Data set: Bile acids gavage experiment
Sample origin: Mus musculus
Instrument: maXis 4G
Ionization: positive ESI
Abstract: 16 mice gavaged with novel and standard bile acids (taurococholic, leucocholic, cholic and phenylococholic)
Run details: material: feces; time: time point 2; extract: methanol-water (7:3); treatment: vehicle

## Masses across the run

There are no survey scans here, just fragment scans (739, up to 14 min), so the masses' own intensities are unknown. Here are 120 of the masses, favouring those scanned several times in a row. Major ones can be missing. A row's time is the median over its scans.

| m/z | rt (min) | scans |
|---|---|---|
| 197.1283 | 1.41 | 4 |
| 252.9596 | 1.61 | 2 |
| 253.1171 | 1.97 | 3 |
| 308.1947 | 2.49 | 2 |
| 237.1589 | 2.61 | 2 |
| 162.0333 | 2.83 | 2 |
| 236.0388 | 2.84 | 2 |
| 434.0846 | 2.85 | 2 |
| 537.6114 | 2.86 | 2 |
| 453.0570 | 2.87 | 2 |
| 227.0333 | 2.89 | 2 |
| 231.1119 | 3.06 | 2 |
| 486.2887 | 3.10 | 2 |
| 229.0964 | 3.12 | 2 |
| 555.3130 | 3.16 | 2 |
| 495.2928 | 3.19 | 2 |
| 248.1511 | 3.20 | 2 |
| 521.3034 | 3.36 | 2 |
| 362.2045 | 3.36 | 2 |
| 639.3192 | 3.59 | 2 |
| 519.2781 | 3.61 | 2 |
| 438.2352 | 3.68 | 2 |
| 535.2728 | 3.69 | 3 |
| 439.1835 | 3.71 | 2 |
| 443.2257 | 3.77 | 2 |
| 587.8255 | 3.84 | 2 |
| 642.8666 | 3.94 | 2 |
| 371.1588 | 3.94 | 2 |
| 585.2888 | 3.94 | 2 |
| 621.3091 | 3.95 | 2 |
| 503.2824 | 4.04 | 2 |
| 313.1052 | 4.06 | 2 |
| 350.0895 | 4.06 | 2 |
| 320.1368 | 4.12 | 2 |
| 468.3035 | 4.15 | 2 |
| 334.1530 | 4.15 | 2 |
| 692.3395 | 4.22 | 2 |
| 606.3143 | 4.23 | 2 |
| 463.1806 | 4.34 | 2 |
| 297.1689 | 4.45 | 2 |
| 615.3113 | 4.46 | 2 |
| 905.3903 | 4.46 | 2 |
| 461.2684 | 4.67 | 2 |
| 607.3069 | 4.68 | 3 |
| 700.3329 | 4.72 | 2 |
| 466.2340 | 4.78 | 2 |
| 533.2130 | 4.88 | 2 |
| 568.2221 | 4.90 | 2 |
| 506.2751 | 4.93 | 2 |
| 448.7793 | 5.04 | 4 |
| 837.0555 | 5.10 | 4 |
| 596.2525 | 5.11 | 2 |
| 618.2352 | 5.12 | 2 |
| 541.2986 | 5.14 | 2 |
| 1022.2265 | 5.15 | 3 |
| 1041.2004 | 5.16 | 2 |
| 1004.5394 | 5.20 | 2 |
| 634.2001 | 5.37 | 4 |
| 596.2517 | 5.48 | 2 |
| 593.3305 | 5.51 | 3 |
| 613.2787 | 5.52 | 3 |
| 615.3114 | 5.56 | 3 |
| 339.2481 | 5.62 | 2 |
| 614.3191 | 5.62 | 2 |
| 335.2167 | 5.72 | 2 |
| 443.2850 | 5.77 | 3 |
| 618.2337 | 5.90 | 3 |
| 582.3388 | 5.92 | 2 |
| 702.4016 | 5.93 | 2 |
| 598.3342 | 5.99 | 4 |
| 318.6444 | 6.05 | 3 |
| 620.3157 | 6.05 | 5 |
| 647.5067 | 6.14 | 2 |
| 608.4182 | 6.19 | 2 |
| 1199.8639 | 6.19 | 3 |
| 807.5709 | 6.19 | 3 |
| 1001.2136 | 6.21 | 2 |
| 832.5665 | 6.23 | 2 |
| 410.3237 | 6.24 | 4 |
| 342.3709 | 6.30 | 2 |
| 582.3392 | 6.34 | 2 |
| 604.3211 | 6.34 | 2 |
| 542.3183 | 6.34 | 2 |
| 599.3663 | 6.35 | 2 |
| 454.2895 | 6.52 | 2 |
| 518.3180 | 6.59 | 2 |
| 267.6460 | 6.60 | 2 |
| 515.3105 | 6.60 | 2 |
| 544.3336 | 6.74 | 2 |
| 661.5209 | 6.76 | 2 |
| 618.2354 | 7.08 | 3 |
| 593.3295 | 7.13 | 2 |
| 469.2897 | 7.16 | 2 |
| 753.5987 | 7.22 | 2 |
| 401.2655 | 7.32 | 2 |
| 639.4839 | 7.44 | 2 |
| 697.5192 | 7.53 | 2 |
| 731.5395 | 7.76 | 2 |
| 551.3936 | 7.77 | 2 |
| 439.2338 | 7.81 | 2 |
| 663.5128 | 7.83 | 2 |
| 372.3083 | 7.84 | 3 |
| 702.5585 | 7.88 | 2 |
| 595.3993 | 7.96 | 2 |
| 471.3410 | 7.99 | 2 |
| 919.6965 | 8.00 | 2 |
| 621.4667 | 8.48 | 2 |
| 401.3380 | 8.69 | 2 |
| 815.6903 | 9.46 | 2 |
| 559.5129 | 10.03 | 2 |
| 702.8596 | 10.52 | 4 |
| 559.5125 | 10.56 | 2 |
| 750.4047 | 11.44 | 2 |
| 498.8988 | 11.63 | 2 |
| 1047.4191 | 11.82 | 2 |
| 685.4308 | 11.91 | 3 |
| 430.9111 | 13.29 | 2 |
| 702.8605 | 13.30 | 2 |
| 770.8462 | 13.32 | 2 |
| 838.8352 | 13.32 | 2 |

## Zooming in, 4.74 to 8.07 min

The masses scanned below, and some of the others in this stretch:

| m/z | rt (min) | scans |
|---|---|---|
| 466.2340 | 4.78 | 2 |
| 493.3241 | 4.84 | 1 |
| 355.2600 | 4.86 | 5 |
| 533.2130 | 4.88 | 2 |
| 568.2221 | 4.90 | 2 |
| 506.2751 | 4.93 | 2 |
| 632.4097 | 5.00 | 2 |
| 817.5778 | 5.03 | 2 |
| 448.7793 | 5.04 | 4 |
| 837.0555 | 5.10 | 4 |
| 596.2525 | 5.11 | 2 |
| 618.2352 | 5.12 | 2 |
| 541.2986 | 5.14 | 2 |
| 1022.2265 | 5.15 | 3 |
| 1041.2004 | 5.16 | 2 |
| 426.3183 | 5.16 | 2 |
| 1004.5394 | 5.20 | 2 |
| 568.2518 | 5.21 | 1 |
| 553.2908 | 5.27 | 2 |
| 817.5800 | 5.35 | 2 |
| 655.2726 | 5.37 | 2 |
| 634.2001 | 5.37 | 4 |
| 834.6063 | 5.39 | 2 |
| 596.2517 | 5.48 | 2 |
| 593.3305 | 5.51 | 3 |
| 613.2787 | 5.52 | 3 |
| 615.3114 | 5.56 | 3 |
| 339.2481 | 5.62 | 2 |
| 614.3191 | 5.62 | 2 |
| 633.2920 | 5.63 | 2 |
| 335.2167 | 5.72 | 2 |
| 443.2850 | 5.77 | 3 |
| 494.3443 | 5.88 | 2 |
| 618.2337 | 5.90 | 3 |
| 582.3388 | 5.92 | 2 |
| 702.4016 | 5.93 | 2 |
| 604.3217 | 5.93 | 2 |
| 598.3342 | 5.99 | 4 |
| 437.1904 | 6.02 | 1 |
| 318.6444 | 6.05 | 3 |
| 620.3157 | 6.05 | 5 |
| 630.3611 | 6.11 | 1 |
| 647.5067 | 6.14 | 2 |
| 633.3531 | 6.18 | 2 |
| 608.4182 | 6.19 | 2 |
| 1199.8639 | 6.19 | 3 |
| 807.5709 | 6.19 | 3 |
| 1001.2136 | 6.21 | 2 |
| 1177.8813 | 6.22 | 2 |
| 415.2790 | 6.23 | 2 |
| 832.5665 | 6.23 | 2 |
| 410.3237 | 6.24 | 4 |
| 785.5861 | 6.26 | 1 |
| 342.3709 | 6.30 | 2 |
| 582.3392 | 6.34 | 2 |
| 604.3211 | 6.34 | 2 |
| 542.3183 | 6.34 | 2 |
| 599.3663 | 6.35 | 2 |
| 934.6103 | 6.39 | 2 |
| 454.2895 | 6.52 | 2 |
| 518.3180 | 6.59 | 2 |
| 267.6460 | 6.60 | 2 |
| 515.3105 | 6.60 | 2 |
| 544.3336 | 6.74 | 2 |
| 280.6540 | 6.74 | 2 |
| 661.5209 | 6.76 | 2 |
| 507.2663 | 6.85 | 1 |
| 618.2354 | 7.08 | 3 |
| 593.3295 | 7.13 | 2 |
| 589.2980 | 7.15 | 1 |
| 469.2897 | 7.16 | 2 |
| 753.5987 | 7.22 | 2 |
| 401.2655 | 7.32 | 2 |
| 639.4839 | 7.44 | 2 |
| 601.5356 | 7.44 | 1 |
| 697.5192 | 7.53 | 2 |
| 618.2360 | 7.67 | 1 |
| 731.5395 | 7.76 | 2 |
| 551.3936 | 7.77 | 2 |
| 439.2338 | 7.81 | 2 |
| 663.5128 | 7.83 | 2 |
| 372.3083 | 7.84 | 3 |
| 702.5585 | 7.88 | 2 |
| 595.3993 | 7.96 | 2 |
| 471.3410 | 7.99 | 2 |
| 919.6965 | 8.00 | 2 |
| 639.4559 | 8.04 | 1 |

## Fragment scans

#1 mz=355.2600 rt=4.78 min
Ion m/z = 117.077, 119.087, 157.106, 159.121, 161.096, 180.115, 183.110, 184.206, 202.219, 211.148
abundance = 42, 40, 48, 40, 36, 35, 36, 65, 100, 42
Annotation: Tentative composition C24H35O2+. This scan alone may not settle the call. Much of the strong signal is not assigned to this ion.

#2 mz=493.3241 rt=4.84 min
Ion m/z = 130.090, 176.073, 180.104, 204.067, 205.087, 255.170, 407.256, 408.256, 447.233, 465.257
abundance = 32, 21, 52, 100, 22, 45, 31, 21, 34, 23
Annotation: Tentative composition C27H45N2O6+.
Peak assignments: 204.067 C11H10NO3+; 205.087 C12H13O3+; 255.170 C13H23N2O3+; 408.256 C26H34NO3+

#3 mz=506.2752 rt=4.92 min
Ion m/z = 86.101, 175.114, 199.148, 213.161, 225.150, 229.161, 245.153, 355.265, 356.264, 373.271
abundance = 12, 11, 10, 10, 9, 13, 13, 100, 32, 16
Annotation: Ion formula C24H44NO8S+; adduct and structure open. Class: Steroids and steroid derivatives.
Peak assignments: 199.148 C15H19+; 225.150 C13H21O3+; 229.161 C13H25OS+; 245.153 C16H21O2+; 355.265 C21H39O2S+; 356.264 C20H38NO2S+

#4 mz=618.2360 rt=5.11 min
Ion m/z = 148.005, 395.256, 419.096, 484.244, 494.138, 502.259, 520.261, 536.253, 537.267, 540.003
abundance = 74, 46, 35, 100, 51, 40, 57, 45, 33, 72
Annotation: [M+Na]+ of C26H45NO10S2; a weak lead is 3-Sulfocholyltaurine, CC(CCC(=O)NCCS(=O)(=O)O)C1CCC2C3C(O)CC4CC(OS(=O)(=O)O)CCC4(C)C3CC(O)C12C or something close to it. Class: Steroids and steroid derivatives. This scan alone may not settle the call.
Peak assignments: 148.005 C2H7NNaO3S+; 419.096 C15H24NaO10S+; 484.244 C21H42NO7S2+; 520.261 C24H42NO9S+ loss of C2H3NaOS; 537.267 C26H42NaO10+ loss of H3NS2
Structure candidates for C26H45NO10S2 [M+Na]+, most likely first: 20% 3-Sulfocholyltaurine, CC(CCC(=O)NCCS(=O)(=O)O)C1CCC2C3C(O)CC4CC(OS(=O)(=O)O)CCC4(C)C3CC(O)C12C; 6% CC(CCC(=O)NCCS(=O)(=O)O)C1CCC2C3C(OS(=O)(=O)O)CC4CC(O)CCC4(C)C3CC(O)C12C; 3% CC(CCC(=O)NCCS(=O)(=O)O)C1CCC2C3C(O)CC4CC(O)CCC4(C)C3CC(OS(=O)(=O)O)C12C (in silico); 71% none of these

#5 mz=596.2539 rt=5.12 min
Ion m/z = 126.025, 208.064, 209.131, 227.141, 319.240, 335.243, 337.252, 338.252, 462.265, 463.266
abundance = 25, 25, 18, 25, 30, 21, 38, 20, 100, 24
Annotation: Comes out with scan 4, and the two masses fit one molecule, C26H45NO10S2, as [M+Na]+ there and [M+H]+ here. [M+H]+ of C26H45NO10S2; a weak lead is 3-Sulfocholyltaurine, CC(CCC(=O)NCCS(=O)(=O)O)C1CCC2C3C(O)CC4CC(OS(=O)(=O)O)CCC4(C)C3CC(O)C12C or something close to it. Class: Steroids and steroid derivatives.
Peak assignments: 208.064 C7H14NO4S+; 337.252 C24H33O+
Structure candidates for C26H45NO10S2 [M+H]+, most likely first: 33% 3-Sulfocholyltaurine, CC(CCC(=O)NCCS(=O)(=O)O)C1CCC2C3C(O)CC4CC(OS(=O)(=O)O)CCC4(C)C3CC(O)C12C; 9% CC(CCC(=O)NCCS(=O)(=O)O)C1CCC2C3C(OS(=O)(=O)O)CC4CC(O)CCC4(C)C3CC(O)C12C; 4% CC(CCC(=O)NCCS(=O)(=O)O)C1CCC2C3C(O)CC4CC(O)CCC4(C)C3CC(OS(=O)(=O)O)C12C (in silico); 54% none of these

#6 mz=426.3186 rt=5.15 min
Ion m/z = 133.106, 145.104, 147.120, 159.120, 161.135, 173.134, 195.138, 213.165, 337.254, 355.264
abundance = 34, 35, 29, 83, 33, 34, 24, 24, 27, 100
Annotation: Ion formula C24H44NO5+; adduct and structure open. This scan alone may not settle the call. Much of the strong signal is not assigned to this ion.

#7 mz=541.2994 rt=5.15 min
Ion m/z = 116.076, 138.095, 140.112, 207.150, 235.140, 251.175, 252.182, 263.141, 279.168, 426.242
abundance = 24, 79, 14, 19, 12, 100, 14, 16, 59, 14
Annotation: Tentative composition C29H41N4O6+. This scan alone may not settle the call.
Peak assignments: 207.150 C12H19N2O+; 235.140 C8H19N4O4+; 251.175 C14H23N2O2+; 252.182 C11H26NO5+; 263.141 C14H19N2O3+

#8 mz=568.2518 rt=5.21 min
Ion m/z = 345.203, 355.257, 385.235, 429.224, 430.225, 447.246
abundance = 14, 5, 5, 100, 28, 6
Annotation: Likely formula C26H43NO9S ([M+Na]+, ion C26H43NNaO9S+). This ion alone may not settle the call.
Peak assignments: 345.203 C19H30NaO4+; 429.224 C23H34NaO6+

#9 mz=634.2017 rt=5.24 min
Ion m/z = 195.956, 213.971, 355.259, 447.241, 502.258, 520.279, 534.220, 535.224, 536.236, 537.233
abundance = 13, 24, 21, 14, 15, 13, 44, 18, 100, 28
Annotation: Formula: undetermined. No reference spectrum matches.

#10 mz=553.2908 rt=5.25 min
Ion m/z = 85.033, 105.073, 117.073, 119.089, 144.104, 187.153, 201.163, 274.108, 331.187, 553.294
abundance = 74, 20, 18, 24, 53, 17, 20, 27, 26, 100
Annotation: Formula: undetermined. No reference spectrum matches.

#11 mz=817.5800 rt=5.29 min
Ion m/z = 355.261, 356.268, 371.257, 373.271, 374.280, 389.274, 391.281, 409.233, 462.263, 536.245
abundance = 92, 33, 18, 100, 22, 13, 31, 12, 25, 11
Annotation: Ion formula C48H81O10+; adduct and structure open. This scan alone may not settle the call.

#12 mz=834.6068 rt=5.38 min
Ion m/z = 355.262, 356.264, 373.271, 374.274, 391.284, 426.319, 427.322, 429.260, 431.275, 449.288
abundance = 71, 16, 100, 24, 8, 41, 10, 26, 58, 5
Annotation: Ion formula C48H84NO10+; adduct and structure open.
Peak assignments: 355.262 C24H35O2+; 391.284 C24H39O4+; 429.260 C33H33+; 431.275 C33H35+; 449.288 C26H41O6+

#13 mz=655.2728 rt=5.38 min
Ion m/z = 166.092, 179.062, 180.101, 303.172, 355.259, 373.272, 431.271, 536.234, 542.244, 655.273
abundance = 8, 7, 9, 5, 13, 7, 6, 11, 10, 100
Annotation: Tentative composition C36H39N4O8+. This scan alone may not settle the call.
Peak assignments: 179.062 C12H7N2+; 180.101 C10H14NO2+; 303.172 C17H23N2O3+; 536.234 C33H32N2O5+•; 542.244 C35H32N3O3+; 655.273 C36H39N4O8+ precursor

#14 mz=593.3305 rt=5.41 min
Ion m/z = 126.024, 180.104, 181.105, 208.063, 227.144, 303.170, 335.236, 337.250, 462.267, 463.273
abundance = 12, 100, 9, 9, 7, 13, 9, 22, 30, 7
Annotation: Tentative composition C33H45N4O6+. This scan alone may not settle the call.

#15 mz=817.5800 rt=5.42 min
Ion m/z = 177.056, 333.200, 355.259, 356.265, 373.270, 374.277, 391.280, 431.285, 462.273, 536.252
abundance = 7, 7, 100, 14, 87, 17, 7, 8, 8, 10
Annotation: Ion formula C48H81O10+; adduct and structure open. Much of the strong signal is not assigned to this ion.

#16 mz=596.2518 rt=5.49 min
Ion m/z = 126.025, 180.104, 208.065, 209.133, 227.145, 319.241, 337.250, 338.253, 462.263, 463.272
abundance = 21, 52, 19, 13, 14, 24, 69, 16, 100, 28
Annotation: [M+H]+ of C26H45NO10S2; a weak lead is 3-Sulfocholyltaurine, CC(CCC(=O)NCCS(=O)(=O)O)C1CCC2C3C(O)CC4CC(OS(=O)(=O)O)CCC4(C)C3CC(O)C12C or something close to it. Class: Steroids and steroid derivatives.
Peak assignments: 208.065 C7H14NO4S+; 209.133 C16H17+; 227.145 C16H19O+; 319.241 C24H31+; 463.272 C23H43O7S+
Structure candidates for C26H45NO10S2 [M+H]+, most likely first: 40% 3-Sulfocholyltaurine, CC(CCC(=O)NCCS(=O)(=O)O)C1CCC2C3C(O)CC4CC(OS(=O)(=O)O)CCC4(C)C3CC(O)C12C; 13% CC(CCC(=O)NCCS(=O)(=O)O)C1CCC2C3C(OS(=O)(=O)O)CC4CC(O)CCC4(C)C3CC(O)C12C; 6% CC(CCC(=O)NCCS(=O)(=O)O)C1CCC2C3C(OS(=O)(=O)O)C(O)C4CC(O)CCC4(C)C3CCC12C; 41% none of these

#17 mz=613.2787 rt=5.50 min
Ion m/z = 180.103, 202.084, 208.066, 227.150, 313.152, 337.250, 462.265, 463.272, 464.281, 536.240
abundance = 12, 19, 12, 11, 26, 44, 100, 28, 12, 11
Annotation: Elutes with scan 16, and the two masses fit one molecule, C26H45NO10S2, as [M+H]+ there and [M+NH4]+ here. The ion is then C26H49N2O10S2+.
Peak assignments: 180.103 C10H14NO2+; 208.066 C10H12N2OS+•; 463.272 C23H43O7S+
Structure candidates for C26H45NO10S2 [M+NH4]+, most likely first: 14% 3-Sulfocholyltaurine, CC(CCC(=O)NCCS(=O)(=O)O)C1CCC2C3C(O)CC4CC(OS(=O)(=O)O)CCC4(C)C3CC(O)C12C; 8% CC(CCC(=O)NCCS(=O)(=O)O)C1CCC2C3C(OS(=O)(=O)O)CC4CC(O)CCC4(C)C3CC(O)C12C; 6% CC(CCC(=O)NCCS(=O)(=O)O)C1CCC2C3C(OS(=O)(=O)O)C(O)C4CC(O)CCC4(C)C3CCC12C; 72% none of these

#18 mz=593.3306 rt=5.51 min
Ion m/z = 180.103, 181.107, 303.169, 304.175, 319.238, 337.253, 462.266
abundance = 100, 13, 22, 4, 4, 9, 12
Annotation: Likely formula C33H44N4O6 ([M+H]+, ion C33H45N4O6+). This scan alone may not settle the call.
Peak assignments: 180.103 C10H14NO2+; 303.169 C17H23N2O3+; 319.238 C19H31N2O2+; 337.253 C24H33O+; 462.266 C29H36NO4+
Structure candidates for C33H44N4O6 [M+H]+, most likely first: 34% Urobilinogen, CCC1=C(C)C(Cc2[nH]c(Cc3[nH]c(CC4NC(=O)C(C)=C4CC)c(C)c3CCC(=O)O)c(CCC(=O)O)c2C)NC1=O; 3% CCC1=C(C)C(Cc2[nH]c(Cc3[nH]c(CC4NC(=O)C(CC)=C4C)c(C)c3CCC(=O)O)c(CCC(=O)O)c2C)NC1=O; 63% none of these

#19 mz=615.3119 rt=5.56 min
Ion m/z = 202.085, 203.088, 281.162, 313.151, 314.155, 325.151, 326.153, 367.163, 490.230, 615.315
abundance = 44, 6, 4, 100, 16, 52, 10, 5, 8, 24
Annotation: Comes out with scan 18, and together they fit one molecule, C33H44N4O6, as [M+H]+ there and [M+Na]+ here. [M+Na]+ of C33H44N4O6, probably Urobilinogen, CCC1=C(C)C(Cc2[nH]c(Cc3[nH]c(CC4NC(=O)C(C)=C4CC)c(C)c3CCC(=O)O)c(CCC(=O)O)c2C)NC1=O. Class: Tetrapyrroles and derivatives.
Peak assignments: 202.085 C10H13NNaO2+; 490.230 C26H33N3NaO5+; 615.315 C33H44N4NaO6+ precursor
Structure candidates for C33H44N4O6 [M+Na]+, most likely first: 71% Urobilinogen, CCC1=C(C)C(Cc2[nH]c(Cc3[nH]c(CC4NC(=O)C(C)=C4CC)c(C)c3CCC(=O)O)c(CCC(=O)O)c2C)NC1=O; 8% CCC1=C(C)C(Cc2[nH]c(Cc3[nH]c(CC4NC(=O)C(CC)=C4C)c(C)c3CCC(=O)O)c(CCC(=O)O)c2C)NC1=O; 21% none of these

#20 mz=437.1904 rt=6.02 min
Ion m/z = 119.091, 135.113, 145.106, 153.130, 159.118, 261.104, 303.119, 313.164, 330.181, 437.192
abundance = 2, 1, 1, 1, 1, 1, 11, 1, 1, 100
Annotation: Tentative composition C24H30NaO6+.
Peak assignments: 159.118 C12H15+; 303.119 C15H20NaO5+; 437.192 C24H30NaO6+ precursor

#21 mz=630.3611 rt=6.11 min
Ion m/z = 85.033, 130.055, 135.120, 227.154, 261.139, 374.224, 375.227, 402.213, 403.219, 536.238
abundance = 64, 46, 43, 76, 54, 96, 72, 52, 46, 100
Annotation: Formula: undetermined. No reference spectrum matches.

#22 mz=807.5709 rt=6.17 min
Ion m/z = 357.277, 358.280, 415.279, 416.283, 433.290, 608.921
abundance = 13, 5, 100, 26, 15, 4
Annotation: Ion formula C48H80NaO8+; adduct and structure open.
Peak assignments: 415.279 C24H40NaO4+

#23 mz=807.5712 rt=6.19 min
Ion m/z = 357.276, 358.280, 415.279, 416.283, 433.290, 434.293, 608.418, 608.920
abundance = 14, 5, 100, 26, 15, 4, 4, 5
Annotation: Ion formula C48H80NaO8+; adduct and structure open. Class: Steroids and steroid derivatives.
Peak assignments: 357.276 C22H38NaO2+; 415.279 C24H40NaO4+

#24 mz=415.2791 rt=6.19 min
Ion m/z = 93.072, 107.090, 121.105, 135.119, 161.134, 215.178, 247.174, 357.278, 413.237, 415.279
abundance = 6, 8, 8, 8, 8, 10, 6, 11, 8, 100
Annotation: [M+Na]+ of C24H40O4; probably ChenoDeoxyCholic acid, CC(CCC(=O)O)C1CCC2C3C(O)CC4CC(O)CCC4(C)C3CCC12C or a near isomer.

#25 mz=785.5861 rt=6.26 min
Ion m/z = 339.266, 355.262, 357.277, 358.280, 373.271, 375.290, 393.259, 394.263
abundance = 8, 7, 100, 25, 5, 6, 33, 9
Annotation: Appears at about the same time as scan 24, and the two masses fit one molecule, C24H40O4, as [M+Na]+ there and [2M+H]+ here. So this ion is probably C48H81O8+.
Peak assignments: 339.266 C24H35O+; 355.262 C24H35O2+; 357.277 C24H37O2+; 375.290 C24H39O3+; 393.259 C30H33+

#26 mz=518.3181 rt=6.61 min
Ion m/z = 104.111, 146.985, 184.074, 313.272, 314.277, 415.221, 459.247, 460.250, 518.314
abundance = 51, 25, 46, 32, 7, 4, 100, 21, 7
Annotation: Lipid LPC 16:0 (C24H50NO7P, [M+Na]+); chains and positions are not fixed.
Peak assignments: 146.985 C4H4O4P+; 313.272 C19H37O3+; 415.221 C19H37NaO6P+; 459.247 C21H41NaO7P+ loss of C3H9N

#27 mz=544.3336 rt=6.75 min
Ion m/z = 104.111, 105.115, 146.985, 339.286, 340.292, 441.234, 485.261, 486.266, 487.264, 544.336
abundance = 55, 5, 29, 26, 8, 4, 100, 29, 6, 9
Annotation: Likely formula C26H52NO7P ([M+Na]+, ion C26H52NNaO7P+). Class: Glycerophospholipids.
Peak assignments: 146.985 C4H4O4P+; 339.286 C19H40NaO3+; 485.261 C23H43NaO7P+ loss of C3H9N; 544.336 C26H52NNaO7P+ precursor

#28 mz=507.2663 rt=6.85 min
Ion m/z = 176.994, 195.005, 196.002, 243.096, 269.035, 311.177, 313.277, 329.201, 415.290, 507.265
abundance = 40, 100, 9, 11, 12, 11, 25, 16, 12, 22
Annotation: A weak lead: LPG 16:0, C22H45O9P, [M+Na]+.
Peak assignments: 176.994 C3H7NaO5P+; 311.177 C15H29NaO3P+; 507.265 C22H45NaO9P+ precursor

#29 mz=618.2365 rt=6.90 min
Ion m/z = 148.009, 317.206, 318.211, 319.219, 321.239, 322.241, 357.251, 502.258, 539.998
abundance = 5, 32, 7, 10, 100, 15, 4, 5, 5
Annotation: Tentative composition C26H45NNaO10S2+. This ion alone may not settle the call.
Peak assignments: 321.239 C18H34NaO3+

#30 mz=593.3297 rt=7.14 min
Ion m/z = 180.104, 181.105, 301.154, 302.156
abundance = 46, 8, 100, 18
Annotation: Ion formula C33H45N4O6+; adduct and structure open. Class: Tetrapyrroles and derivatives.
Peak assignments: 180.104 C10H14NO2+

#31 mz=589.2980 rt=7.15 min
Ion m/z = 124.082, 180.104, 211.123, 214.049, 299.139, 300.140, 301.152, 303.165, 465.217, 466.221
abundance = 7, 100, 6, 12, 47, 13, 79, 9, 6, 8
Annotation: Likely formula C33H40N4O6 ([M+H]+, ion C33H41N4O6+).
Peak assignments: 211.123 C14H15N2+; 299.139 C17H19N2O3+; 301.152 C12H21N4O5+; 303.165 C12H23N4O5+; 466.221 C27H32NO6+

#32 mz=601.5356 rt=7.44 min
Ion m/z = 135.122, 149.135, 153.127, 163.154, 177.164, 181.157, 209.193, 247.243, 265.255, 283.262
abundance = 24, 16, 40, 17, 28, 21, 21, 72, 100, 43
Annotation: Tentative composition C36H73O6+.
Peak assignments: 153.127 C10H17O+; 177.164 C13H21+; 247.243 C18H31+; 265.255 C18H33O+; 283.262 C18H35O2+

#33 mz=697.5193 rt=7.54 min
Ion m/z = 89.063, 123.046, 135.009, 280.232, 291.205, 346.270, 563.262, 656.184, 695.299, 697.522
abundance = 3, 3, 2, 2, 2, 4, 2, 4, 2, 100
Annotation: Tentative composition C37H75N2NaO6P+. This ion alone may not settle the call.

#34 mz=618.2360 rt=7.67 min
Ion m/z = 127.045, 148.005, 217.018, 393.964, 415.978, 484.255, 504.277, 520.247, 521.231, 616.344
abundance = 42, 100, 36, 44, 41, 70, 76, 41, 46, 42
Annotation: Tentative composition C26H45NNaO10S2+. This scan alone may not settle the call.
Peak assignments: 148.005 C2H7NNaO3S+; 504.277 C22H43NNaO10+

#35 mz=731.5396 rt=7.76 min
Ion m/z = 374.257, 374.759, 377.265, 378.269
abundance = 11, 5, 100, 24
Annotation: Ion formula C42H76NaO8+; adduct and structure open.
Peak assignments: 377.265 C21H38NaO4+

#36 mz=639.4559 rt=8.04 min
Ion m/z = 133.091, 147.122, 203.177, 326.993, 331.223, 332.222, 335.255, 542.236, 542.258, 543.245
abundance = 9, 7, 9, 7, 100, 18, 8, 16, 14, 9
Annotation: Tentative composition C38H64NaO6+.
Peak assignments: 331.223 C19H32NaO3+; 335.255 C19H36NaO3+

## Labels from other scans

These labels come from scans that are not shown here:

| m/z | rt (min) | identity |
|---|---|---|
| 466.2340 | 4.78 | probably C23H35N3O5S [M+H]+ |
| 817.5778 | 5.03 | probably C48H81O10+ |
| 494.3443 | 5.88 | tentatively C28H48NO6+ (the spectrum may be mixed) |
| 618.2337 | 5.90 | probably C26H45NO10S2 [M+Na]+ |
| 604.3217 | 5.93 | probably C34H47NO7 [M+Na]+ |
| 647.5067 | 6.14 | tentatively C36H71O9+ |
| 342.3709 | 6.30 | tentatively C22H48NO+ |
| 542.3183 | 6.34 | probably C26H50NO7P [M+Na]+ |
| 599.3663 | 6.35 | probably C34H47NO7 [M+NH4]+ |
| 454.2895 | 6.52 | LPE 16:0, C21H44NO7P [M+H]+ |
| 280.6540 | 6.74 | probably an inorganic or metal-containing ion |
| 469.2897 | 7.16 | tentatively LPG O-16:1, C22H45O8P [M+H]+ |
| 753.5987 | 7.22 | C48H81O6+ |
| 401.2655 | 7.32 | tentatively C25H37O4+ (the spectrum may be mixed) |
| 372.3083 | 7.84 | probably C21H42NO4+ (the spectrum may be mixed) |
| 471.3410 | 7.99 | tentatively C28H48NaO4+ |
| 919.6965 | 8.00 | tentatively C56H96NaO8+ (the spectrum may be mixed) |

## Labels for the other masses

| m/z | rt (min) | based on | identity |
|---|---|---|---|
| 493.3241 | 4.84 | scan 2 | tentatively C27H45N2O6+ |
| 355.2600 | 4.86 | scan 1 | tentatively C24H35O2+ (the spectrum may be mixed) |
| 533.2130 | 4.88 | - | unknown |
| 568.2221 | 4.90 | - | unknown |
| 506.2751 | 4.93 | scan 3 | C24H44NO8S+ |
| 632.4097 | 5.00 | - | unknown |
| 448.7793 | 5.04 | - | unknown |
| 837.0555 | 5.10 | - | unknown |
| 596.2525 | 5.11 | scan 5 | tentatively 3-Sulfocholyltaurine or an isomer, C26H45NO10S2 [M+H]+ |
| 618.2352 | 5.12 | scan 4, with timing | probably [M+Na]+ of the molecule that gives 596.2525 (tentatively 3-Sulfocholyltaurine or an isomer) |
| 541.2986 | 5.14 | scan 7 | tentatively C29H41N4O6+ |
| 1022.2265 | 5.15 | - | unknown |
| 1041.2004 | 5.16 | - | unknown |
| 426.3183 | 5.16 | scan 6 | probably C24H44NO5+ (the spectrum may be mixed) |
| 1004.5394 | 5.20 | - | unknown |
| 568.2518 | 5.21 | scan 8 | probably C26H43NO9S [M+Na]+ |
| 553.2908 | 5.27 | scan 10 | unknown |
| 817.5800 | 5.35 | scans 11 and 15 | probably C48H81O10+ |
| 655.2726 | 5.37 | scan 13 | tentatively C36H39N4O8+ |
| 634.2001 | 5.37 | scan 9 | unknown |
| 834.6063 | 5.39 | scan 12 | C48H84NO10+ |
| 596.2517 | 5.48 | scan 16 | tentatively 3-Sulfocholyltaurine or an isomer, C26H45NO10S2 [M+H]+ |
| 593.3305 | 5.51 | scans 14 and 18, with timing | probably [M+H]+ of the molecule that gives 615.3114 (likely Urobilinogen) |
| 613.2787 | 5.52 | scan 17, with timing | probably [M+NH4]+ of the molecule that gives 596.2517 (tentatively 3-Sulfocholyltaurine or an isomer) |
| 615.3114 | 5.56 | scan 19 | likely Urobilinogen, C33H44N4O6 [M+Na]+ |
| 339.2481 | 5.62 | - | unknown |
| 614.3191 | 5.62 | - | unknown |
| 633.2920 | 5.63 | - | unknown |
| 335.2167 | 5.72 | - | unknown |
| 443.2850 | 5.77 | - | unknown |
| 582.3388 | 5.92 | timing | probably [M+H]+ of the molecule that gives 604.3217 (C34H47NO7) |
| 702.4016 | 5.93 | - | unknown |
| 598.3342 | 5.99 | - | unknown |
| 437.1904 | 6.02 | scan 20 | tentatively C24H30NaO6+ |
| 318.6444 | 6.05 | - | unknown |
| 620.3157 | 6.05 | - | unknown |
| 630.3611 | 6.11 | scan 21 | unknown |
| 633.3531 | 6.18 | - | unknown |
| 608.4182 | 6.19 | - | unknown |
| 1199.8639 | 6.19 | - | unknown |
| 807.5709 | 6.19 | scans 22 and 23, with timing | probably [2M+Na]+ of the molecule that gives 415.2790 (likely ChenoDeoxyCholic acid or an isomer) |
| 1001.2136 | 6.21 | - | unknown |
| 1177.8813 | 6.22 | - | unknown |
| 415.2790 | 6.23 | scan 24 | likely ChenoDeoxyCholic acid or an isomer, C24H40O4 [M+Na]+ |
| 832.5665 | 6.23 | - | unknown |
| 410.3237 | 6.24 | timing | probably [M+NH4]+ of the molecule that gives 415.2790 (likely ChenoDeoxyCholic acid or an isomer) |
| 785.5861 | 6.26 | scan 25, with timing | probably [2M+H]+ of the molecule that gives 415.2790 (likely ChenoDeoxyCholic acid or an isomer) |
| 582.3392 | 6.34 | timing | probably [M+H]+ of the molecule that gives 599.3663 (C34H47NO7) |
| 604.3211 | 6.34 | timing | probably [M+Na]+ of the molecule that gives 599.3663 (C34H47NO7) |
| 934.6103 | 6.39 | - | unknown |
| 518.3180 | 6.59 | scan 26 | LPC 16:0, C24H50NO7P [M+Na]+ |
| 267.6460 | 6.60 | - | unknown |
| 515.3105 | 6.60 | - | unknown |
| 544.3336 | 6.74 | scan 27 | probably C26H52NO7P [M+Na]+ |
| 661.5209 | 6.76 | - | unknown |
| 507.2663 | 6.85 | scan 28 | tentatively LPG 16:0, C22H45O9P [M+Na]+ |
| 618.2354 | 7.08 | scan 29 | tentatively C26H45NNaO10S2+ |
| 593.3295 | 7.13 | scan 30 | C33H45N4O6+ |
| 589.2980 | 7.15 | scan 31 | probably C33H40N4O6 [M+H]+ |
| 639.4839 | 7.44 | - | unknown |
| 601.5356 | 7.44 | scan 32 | tentatively C36H73O6+ |
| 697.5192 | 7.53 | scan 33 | tentatively C37H75N2NaO6P+ |
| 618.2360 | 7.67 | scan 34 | tentatively C26H45NNaO10S2+ |
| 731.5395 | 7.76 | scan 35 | C42H76NaO8+ |
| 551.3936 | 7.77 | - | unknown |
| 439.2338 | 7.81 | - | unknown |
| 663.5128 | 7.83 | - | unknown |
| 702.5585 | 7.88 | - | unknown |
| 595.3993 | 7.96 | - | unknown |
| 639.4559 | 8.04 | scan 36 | tentatively C38H64NaO6+ |

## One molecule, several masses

- At 5.11 min, 2 masses probably come from one molecule, tentatively 3-Sulfocholyltaurine or an isomer (C26H45NO10S2): 596.2525 [M+H]+ and 618.2352 [M+Na]+.
- At 5.48 min, 2 masses probably come from one molecule, tentatively 3-Sulfocholyltaurine or an isomer (C26H45NO10S2): 596.2517 [M+H]+ and 613.2787 [M+NH4]+.
- At 5.56 min, 2 masses probably come from one molecule, likely Urobilinogen (C33H44N4O6): 615.3114 [M+Na]+ and 593.3305 [M+H]+.
- At 5.93 min, 2 masses probably come from one molecule, C34H47NO7: 604.3217 [M+Na]+ and 582.3388 [M+H]+.
- At 6.23 min, 4 masses probably come from one molecule, likely ChenoDeoxyCholic acid or an isomer (C24H40O4): 415.2790 [M+Na]+, 410.3237 [M+NH4]+, 785.5861 [2M+H]+ and 807.5709 [2M+Na]+.
- At 6.35 min, 3 masses probably come from one molecule, C34H47NO7: 599.3663 [M+NH4]+, 582.3392 [M+H]+ and 604.3211 [M+Na]+.